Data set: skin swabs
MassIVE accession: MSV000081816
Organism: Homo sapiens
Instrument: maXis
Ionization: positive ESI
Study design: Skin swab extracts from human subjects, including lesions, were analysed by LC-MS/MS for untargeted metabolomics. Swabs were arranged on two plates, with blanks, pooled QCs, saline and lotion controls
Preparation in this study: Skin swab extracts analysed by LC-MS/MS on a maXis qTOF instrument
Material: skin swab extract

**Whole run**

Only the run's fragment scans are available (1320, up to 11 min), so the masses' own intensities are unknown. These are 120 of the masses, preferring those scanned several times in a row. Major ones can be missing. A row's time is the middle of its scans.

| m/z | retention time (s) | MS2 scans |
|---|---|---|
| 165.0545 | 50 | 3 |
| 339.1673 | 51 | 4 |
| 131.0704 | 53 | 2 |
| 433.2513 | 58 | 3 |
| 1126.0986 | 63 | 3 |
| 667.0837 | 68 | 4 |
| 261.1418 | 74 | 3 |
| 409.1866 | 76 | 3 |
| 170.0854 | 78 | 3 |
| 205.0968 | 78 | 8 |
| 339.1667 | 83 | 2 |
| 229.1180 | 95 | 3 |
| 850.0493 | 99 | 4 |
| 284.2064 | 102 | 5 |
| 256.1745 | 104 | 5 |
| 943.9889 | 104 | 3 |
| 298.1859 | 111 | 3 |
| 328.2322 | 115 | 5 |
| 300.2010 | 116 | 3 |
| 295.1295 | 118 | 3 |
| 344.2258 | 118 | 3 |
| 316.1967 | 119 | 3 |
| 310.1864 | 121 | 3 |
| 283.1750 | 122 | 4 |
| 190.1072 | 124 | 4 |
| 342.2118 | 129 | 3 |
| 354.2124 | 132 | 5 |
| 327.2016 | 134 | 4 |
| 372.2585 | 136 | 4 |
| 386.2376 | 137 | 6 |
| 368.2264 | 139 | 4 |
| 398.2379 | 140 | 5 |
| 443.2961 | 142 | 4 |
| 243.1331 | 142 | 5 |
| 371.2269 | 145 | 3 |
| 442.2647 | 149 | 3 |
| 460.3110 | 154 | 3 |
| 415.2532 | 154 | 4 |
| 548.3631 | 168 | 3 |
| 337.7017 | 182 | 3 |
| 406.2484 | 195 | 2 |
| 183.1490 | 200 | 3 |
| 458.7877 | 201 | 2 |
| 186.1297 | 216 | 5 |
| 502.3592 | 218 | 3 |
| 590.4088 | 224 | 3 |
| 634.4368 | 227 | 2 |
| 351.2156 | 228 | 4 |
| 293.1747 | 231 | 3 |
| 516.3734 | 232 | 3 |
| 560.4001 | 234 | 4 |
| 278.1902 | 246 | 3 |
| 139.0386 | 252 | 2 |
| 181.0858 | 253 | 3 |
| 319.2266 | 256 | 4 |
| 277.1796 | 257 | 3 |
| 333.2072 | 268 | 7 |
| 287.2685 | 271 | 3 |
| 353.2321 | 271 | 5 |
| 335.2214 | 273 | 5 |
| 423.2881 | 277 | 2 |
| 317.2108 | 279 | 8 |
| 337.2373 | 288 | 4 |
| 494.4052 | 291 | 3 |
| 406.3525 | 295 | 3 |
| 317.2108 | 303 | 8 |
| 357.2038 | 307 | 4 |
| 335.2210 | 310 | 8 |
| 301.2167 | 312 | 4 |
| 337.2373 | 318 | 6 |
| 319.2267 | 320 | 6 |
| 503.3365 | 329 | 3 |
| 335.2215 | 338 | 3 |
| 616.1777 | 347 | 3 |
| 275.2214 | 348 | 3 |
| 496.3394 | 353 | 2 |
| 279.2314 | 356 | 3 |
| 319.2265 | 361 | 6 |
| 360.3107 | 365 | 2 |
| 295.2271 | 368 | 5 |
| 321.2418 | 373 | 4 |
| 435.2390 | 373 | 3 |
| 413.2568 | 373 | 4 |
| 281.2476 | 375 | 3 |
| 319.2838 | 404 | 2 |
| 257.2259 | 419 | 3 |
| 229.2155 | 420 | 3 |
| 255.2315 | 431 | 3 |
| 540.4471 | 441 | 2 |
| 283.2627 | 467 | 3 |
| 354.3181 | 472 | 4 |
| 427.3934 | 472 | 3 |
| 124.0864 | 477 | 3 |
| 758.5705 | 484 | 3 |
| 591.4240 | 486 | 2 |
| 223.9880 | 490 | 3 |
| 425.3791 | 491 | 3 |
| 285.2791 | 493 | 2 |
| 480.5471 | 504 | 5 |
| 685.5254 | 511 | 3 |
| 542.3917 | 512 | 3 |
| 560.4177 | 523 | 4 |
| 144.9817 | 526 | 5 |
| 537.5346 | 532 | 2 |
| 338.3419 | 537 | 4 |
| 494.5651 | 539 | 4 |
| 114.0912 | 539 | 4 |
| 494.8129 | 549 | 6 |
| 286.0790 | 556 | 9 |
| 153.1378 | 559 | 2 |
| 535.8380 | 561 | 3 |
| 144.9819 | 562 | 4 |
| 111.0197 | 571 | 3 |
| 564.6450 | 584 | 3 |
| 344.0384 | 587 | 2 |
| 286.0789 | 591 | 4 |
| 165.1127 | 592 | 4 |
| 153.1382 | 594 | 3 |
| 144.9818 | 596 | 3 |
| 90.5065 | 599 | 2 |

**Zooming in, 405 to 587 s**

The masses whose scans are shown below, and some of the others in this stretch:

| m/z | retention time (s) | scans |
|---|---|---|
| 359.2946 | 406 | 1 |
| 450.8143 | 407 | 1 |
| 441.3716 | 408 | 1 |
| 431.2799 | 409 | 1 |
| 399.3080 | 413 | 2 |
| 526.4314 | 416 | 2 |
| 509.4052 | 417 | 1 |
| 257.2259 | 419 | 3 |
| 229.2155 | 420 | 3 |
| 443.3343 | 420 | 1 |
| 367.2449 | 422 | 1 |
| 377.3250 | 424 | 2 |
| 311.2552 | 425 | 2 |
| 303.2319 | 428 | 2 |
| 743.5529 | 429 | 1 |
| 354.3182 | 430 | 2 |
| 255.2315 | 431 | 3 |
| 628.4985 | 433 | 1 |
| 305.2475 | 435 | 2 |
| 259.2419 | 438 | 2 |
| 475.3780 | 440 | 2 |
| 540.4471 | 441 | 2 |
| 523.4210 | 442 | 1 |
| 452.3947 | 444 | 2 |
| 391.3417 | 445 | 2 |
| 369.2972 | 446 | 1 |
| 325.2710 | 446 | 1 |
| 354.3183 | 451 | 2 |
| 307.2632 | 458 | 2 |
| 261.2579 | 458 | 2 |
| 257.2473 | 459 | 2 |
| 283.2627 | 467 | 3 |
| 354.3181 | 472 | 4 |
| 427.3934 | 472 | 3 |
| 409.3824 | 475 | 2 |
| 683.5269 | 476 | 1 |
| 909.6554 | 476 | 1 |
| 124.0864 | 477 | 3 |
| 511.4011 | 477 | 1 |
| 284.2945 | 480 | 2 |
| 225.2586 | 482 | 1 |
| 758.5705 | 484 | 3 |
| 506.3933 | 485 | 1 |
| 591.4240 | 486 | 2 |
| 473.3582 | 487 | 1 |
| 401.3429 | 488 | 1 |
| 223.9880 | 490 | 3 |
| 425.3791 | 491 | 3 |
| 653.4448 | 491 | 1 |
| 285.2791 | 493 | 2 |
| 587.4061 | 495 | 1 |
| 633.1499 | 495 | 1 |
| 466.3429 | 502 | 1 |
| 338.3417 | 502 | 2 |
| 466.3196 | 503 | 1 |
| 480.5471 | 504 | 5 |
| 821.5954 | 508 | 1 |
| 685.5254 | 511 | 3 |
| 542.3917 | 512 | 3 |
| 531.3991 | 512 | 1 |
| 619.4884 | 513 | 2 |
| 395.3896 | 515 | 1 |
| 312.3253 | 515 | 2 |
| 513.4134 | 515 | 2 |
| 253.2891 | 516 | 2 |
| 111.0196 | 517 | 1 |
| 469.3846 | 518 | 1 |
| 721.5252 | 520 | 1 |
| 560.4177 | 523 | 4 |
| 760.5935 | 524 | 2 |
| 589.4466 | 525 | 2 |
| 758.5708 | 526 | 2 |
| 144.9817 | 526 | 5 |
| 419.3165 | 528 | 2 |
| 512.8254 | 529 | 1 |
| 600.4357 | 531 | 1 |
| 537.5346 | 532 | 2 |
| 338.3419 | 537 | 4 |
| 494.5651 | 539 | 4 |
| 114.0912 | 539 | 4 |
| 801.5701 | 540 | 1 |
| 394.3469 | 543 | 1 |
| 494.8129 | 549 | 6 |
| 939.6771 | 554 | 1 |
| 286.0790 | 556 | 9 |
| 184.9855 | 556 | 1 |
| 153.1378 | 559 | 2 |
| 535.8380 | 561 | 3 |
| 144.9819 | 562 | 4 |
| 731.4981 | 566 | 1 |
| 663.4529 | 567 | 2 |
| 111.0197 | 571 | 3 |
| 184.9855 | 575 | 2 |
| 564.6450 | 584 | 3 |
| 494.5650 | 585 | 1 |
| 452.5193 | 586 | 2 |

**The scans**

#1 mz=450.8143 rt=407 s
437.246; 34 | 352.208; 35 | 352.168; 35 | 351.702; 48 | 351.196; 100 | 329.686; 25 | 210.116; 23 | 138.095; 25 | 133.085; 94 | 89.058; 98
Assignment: By mass alone: 89.058 C4H9O2+. Possible markers: 89.058 (polyethylene glycol unit). No formula scored well. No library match.

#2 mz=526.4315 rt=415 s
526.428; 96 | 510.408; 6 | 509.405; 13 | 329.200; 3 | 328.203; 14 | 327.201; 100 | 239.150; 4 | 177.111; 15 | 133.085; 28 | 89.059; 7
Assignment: Ion C27H60NO8+, likely [M+NH4]+ of C27H56O8; structure open. Estimated probability 0.89. Class: Organooxygen compounds.
Peak assignments: m/z 327.201 C14H31O8+; m/z 509.405 C27H57O8+ (NH3 lost); m/z 526.428 C27H60NO8+ precursor

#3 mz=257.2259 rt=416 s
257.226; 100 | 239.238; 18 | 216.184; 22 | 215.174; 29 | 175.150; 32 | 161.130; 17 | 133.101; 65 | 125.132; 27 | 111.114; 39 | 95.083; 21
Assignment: Tentative composition C19H29+. A better scan would help confirm this.

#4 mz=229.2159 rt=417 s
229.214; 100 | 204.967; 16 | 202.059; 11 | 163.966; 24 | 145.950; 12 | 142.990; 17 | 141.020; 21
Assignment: Ion formula C14H29O2+; adduct and structure open. A better scan would help confirm this.

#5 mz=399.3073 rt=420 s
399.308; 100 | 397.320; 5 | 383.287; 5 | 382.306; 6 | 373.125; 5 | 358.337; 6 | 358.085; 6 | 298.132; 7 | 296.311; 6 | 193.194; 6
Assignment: Ion formula C21H44NaO5+; adduct and structure open. Another ion of the same compound would help confirm this.

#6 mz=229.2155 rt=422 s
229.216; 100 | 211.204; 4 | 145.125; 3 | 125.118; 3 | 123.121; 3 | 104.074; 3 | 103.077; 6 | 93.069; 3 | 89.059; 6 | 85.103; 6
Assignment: Ion C14H29O2+, likely [M+H]+ of C14H28O2; structure open. Estimated probability 0.92. Class: Fatty Acyls.
Peak assignments: m/z 93.069 C7H9+; m/z 103.077 C5H11O2+; m/z 211.204 C14H27O+ (H2O lost); m/z 229.216 C14H29O2+ precursor
Possible structures for C14H28O2 [M+H]+ (probability): Ethyl dodecanoate, CCCCCCCCCCCC(=O)OCC (38%); Methyl tridecanoate, CCCCCCCCCCCCC(=O)OC (11%); not listed (51%)

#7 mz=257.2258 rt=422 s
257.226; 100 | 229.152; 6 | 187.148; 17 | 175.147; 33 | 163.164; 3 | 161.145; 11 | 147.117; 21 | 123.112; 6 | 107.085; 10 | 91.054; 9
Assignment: Tentative composition C19H29+. Estimated probability 0.77.
Peak assignments: m/z 91.054 C7H7+; m/z 107.085 C8H11+; m/z 147.117 C11H15+; m/z 175.147 C13H19+ (C6H10 lost); m/z 187.148 C14H19+ (C5H10 lost); m/z 257.226 C19H29+ precursor

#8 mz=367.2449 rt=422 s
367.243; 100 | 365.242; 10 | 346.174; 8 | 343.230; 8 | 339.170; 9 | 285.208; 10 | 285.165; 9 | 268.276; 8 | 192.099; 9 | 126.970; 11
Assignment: Ion formula C19H36NaO5+; adduct and structure open. Another ion of the same compound would help confirm this.

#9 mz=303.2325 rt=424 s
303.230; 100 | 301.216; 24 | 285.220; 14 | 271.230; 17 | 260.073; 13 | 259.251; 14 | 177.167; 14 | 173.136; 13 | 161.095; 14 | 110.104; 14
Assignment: Tentative composition C20H31O2+.

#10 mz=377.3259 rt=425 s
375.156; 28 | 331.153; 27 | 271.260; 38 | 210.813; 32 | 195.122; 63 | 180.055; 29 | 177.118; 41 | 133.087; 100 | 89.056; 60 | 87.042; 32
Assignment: Tentative composition C21H45O5+. A better scan would help confirm this. Some main peaks are unassigned, so the spectrum may be mixed.

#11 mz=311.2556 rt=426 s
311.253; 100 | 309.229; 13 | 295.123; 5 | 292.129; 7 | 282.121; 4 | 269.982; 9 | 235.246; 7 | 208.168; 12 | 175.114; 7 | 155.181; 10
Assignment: Ion formula C17H36NaO3+; adduct and structure open. Another ion of the same compound would help confirm this.

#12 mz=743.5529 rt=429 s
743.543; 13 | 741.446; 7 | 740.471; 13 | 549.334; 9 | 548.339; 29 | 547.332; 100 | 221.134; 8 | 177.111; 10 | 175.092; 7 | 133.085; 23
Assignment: Tentative composition C38H79O13+. Another ion of the same compound would help confirm this. Estimated probability 0.52.
Peak assignments: m/z 133.085 C6H13O3+; m/z 177.111 C8H17O4+; m/z 221.134 C17H17+; m/z 547.332 C24H51O13+; m/z 743.543 C38H79O13+ precursor

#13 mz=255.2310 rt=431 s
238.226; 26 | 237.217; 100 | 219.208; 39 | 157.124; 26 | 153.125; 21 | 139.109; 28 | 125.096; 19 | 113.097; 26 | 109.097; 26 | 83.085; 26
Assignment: Ion C16H31O2+, likely [M+H]+ of C16H30O2; structure open.

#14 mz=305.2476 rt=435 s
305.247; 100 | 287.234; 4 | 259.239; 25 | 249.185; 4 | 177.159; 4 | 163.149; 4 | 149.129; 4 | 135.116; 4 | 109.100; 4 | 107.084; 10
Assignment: Ion formula C20H33O2+; adduct and structure open.

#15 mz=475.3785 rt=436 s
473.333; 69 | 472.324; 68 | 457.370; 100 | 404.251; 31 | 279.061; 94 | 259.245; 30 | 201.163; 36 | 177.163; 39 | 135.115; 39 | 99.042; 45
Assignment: Tentative composition C30H51O4+. Some main peaks are unassigned, so the spectrum may be mixed.

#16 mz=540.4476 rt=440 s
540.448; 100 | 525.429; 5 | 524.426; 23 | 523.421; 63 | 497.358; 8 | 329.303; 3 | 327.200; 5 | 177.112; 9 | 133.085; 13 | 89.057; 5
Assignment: Tentatively CCCCCCCCCCCCCCOCCOCCOCCOCCOCCOCCOCCO or a related isomer (C28H58O8, [M+NH4]+). Estimated probability 0.62.
Peak assignments: m/z 327.200 C14H31O8+; m/z 523.421 C28H59O8+ (NH3 lost); m/z 540.448 C28H62NO8+ precursor

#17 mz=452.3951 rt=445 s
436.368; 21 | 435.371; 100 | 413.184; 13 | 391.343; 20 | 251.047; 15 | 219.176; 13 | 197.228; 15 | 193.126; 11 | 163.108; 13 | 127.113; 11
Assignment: Ion C24H54NO6+, likely [M+NH4]+ of C24H50O6; structure open. Estimated probability 0.93. Class: Organooxygen compounds. A better scan would help confirm this.
Peak assignments: m/z 127.113 C8H15O+; m/z 197.228 C14H29+; m/z 219.176 C15H23O+; m/z 391.343 C22H47O5+ (C2H7NO lost); m/z 435.371 C24H51O6+ (NH3 lost)
Possible structures for C24H50O6 [M+NH4]+ (probability): CCCCCCCCCCCCCCOCCOCCOCCOCCOCCO (47%); not listed (53%)

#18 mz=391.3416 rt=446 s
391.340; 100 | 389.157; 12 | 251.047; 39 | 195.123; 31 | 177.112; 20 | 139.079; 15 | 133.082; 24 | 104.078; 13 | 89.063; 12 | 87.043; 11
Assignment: Tentative composition C22H47O5+. A better scan would help confirm this.

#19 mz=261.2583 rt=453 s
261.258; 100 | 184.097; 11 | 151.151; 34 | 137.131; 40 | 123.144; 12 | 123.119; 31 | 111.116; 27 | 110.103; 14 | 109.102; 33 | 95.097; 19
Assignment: Tentative composition C19H33+.

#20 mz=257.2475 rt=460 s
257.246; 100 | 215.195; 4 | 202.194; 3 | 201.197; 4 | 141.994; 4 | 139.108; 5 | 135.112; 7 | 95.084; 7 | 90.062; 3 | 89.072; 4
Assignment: Tentative composition C16H33O2+. A better scan would help confirm this.

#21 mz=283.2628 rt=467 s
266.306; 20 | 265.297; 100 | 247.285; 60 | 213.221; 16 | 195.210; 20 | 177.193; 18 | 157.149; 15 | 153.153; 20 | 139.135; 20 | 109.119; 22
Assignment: Ion formula C18H35O2+; adduct and structure open. A better scan would help confirm this. Some main peaks are unassigned, so the spectrum may be mixed.

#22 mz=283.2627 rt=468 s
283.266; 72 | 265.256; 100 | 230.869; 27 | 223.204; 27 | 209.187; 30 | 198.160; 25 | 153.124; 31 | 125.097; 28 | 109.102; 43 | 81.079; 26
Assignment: Tentative composition C18H35O2+. Some main peaks are unassigned, so the spectrum may be mixed.

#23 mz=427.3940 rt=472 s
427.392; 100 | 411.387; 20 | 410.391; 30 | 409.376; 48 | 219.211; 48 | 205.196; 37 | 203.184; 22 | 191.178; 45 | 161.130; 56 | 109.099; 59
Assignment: Ion formula C30H51O+; adduct and structure open.

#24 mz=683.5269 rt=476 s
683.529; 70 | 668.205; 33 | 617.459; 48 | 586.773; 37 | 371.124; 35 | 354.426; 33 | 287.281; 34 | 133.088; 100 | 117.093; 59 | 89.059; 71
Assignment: Tentative composition C36H75O11+. Some main peaks are unassigned, so the spectrum may be mixed.

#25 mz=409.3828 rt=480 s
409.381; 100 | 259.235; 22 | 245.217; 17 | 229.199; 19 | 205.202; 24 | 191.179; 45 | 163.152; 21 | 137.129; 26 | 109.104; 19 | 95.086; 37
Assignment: Tentative composition C30H49+.

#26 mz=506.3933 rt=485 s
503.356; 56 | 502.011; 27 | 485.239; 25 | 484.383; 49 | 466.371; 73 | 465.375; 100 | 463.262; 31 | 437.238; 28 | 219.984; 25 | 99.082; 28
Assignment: By mass alone: 99.082 C6H11O+. No formula scored well. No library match.

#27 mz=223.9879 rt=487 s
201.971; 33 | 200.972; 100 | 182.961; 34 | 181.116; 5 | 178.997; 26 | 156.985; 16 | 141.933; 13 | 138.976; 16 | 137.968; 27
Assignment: Likely inorganic or metal-containing ion. Estimated probability 0.80.

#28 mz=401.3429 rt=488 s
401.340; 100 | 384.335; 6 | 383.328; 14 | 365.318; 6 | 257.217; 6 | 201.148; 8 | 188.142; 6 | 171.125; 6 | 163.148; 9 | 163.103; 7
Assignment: Tentative composition C27H45O2+.

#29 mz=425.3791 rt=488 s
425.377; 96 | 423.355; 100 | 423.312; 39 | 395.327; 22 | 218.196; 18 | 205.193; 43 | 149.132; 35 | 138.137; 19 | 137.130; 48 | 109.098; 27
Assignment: Tentative composition C30H49O+. A better scan would help confirm this.

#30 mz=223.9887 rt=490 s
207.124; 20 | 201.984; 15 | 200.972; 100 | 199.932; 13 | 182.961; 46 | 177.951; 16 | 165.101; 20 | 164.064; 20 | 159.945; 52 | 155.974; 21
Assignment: Likely inorganic or metal-containing ion. A better scan would help confirm this. Estimated probability 0.78.

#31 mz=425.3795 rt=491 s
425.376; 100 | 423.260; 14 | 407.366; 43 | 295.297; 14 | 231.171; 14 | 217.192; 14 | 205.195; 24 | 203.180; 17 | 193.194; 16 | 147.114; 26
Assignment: Tentative composition C30H49O+.

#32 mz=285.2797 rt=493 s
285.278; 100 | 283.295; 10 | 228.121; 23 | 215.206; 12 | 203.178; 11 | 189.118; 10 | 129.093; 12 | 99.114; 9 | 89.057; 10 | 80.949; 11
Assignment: Ion formula C18H37O2+; adduct and structure open. A better scan would help confirm this.

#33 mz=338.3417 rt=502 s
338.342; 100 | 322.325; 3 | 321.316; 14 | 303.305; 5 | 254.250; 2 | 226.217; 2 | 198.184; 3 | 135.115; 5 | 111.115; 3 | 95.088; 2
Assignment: Probably FA 22:1 amide, C22H43NO, as [M+H]+. Estimated probability 0.75.
Peak assignments: m/z 111.115 C8H15+; m/z 135.115 C10H15+; m/z 198.184 C12H24NO+; m/z 226.217 C14H28NO+; m/z 254.250 C16H32NO+ (C6H12 lost); m/z 303.305 C22H39+ (H2O + NH3 lost); m/z 321.316 C22H41O+ (NH3 lost); m/z 338.342 C22H44NO+ precursor

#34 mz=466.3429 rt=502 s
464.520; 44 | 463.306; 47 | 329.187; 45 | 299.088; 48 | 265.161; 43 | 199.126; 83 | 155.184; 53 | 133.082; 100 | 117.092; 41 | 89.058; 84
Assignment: By mass alone: 89.058 C4H9O2+. Possible markers: 89.058 (polyethylene glycol unit). No formula scored well. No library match.

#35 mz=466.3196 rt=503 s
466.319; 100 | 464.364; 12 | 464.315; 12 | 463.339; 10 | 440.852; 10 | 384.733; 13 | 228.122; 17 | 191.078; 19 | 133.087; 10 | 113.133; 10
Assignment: By mass alone: 113.133 C8H17+. No formula scored well. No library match.

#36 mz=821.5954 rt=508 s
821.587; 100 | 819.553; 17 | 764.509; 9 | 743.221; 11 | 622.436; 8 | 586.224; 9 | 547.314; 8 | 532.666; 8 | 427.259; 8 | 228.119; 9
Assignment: Tentative composition C42H86NaO13+. Another ion of the same compound would help confirm this.

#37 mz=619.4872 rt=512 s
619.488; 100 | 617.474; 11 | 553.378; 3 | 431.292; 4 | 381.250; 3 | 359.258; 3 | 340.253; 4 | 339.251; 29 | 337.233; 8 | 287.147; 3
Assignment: Tentative composition C33H68N2O6P+. This spectrum alone may not be enough to confirm it.

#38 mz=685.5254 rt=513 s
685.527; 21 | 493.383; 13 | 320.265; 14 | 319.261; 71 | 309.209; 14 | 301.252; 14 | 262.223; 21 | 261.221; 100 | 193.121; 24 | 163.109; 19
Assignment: No formula scored well. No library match.

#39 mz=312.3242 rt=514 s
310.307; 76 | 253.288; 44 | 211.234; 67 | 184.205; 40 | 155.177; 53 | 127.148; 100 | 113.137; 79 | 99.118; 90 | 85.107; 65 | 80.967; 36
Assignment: Tentative composition C20H42NO+. A better scan would help confirm this.

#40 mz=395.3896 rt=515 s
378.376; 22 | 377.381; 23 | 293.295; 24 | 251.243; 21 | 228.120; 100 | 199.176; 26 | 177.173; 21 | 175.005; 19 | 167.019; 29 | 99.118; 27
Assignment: Losses from the precursor: H2O to 377.381. By mass alone: 99.118 C7H15+. No formula scored well. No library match.

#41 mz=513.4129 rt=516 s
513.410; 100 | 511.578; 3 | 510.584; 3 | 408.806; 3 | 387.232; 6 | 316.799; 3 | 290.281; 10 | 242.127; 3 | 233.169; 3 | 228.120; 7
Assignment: Ion formula C28H58NaO6+; adduct and structure open. Another ion of the same compound would help confirm this.

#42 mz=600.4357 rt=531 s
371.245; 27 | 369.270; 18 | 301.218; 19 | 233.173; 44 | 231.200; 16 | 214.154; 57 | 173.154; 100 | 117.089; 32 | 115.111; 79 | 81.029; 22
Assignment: Formula candidates: C35H58N3O5+, score 0.10. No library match.

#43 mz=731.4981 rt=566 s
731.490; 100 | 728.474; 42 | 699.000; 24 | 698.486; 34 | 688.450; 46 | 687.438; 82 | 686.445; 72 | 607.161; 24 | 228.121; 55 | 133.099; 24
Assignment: Losses from the precursor: C2H7N to 686.445. No formula scored well. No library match.

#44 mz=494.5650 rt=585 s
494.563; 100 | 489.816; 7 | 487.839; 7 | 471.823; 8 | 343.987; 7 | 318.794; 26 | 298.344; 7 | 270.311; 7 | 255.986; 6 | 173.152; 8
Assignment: Tentative composition C34H72N+. A better scan would help confirm this.

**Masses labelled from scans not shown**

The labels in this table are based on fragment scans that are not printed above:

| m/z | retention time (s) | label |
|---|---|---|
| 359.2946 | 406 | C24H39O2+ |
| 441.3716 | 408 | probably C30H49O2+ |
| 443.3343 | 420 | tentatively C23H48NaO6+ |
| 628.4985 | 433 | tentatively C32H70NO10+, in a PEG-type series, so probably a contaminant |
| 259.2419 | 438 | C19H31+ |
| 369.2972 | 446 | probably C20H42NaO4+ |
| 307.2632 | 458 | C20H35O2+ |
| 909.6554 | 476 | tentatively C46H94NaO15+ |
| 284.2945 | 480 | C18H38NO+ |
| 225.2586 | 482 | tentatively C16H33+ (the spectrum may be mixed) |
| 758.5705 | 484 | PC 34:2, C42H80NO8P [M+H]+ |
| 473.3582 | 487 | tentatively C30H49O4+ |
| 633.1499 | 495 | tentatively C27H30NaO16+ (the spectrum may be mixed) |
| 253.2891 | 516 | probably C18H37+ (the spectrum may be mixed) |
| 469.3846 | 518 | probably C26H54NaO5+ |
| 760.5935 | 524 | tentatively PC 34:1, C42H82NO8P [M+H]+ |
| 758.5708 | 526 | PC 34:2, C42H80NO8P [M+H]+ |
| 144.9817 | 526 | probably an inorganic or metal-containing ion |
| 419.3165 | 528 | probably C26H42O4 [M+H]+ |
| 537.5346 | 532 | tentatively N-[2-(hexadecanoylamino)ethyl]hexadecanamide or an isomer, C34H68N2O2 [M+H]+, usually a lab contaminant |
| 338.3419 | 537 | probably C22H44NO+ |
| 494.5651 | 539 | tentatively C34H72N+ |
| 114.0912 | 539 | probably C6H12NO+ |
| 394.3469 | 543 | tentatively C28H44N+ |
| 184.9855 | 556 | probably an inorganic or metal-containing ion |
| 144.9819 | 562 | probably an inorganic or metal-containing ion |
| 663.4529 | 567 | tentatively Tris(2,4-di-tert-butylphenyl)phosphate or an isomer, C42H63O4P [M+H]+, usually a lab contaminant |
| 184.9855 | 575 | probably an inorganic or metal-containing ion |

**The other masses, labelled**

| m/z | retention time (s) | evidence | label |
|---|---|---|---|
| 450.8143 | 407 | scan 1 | unknown |
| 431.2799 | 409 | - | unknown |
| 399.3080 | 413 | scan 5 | probably C21H44NaO5+ |
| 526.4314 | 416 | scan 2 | probably C27H56O8 [M+NH4]+ |
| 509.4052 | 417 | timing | probably [M+H]+ of the molecule that gives 526.4314 (C27H56O8) |
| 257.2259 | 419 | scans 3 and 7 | tentatively C19H29+ |
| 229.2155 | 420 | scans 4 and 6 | probably C14H28O2 [M+H]+ |
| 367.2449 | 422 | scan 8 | probably C19H36NaO5+ |
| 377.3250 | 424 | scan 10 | tentatively C21H45O5+ (the spectrum may be mixed) |
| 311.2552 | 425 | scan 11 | probably C17H36NaO3+ |
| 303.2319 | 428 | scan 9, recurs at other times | tentatively C20H31O2+ (perhaps background, or a peak's tail) |
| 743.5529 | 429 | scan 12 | tentatively C38H79O13+ |
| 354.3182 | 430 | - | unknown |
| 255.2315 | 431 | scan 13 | probably C16H30O2 [M+H]+ |
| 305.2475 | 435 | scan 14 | probably C20H33O2+ |
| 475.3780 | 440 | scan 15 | tentatively C30H51O4+ (the spectrum may be mixed) |
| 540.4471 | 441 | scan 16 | tentatively CCCCCCCCCCCCCCOCCOCCOCCOCCOCCOCCOCCO or an isomer, C28H58O8 [M+NH4]+, usually a lab contaminant |
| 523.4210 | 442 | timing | probably [M+H]+ of the molecule that gives 540.4471 (tentatively CCCCCCCCCCCCCCOCCOCCOCCOCCOCCOCCOCCO or an isomer), usually a lab contaminant |
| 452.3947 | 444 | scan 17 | probably C24H50O6 [M+NH4]+, in a PEG-type series, so probably a contaminant |
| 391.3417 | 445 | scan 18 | tentatively C22H47O5+, in a PEG-type series, so probably a contaminant |
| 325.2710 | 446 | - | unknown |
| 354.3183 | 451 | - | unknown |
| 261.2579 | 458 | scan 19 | tentatively C19H33+ |
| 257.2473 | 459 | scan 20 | tentatively C16H33O2+ |
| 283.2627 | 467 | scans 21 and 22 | probably C18H35O2+ (the spectrum may be mixed) |
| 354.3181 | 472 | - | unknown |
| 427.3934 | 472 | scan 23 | probably C30H51O+ |
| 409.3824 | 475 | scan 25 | tentatively C30H49+ |
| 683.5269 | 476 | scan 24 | tentatively C36H75O11+ (the spectrum may be mixed) |
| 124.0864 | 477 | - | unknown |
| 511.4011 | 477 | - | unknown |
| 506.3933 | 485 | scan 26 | unknown |
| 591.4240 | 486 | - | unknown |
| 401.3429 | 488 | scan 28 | tentatively C27H45O2+ |
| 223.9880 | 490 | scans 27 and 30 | probably an inorganic or metal-containing ion |
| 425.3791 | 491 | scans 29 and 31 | tentatively C30H49O+ |
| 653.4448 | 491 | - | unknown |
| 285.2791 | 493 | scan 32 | probably C18H37O2+ |
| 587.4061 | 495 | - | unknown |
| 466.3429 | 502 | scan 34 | unknown |
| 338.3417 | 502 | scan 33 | likely FA 22:1 amide, C22H43NO [M+H]+, usually a lab contaminant |
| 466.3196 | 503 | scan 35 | unknown |
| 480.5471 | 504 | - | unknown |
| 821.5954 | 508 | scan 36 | tentatively C42H86NaO13+ |
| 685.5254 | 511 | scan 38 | unknown |
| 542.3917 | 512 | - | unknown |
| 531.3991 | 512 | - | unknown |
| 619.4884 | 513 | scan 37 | tentatively C33H68N2O6P+ |
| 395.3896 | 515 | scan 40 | unknown |
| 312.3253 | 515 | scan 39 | tentatively C20H42NO+ |
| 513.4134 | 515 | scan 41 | probably C28H58NaO6+ |
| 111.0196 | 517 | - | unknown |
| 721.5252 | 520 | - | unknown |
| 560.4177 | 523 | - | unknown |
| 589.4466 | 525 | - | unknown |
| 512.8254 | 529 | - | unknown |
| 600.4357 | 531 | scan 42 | unknown |
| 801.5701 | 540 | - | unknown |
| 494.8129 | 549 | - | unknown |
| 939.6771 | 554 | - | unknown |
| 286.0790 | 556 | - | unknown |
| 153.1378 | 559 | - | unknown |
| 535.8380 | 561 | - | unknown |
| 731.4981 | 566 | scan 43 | unknown |
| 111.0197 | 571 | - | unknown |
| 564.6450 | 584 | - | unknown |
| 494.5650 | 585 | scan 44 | tentatively C34H72N+ |
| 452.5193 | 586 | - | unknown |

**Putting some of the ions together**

- At 416 s, 2 masses probably come from one molecule, C27H56O8: 526.4314 [M+NH4]+ and 509.4052 [M+H]+.
- At 441 s, 2 masses probably come from one molecule, tentatively CCCCCCCCCCCCCCOCCOCCOCCOCCOCCOCCOCCO or an isomer (C28H58O8), usually a lab contaminant: 540.4471 [M+NH4]+ and 523.4210 [M+H]+.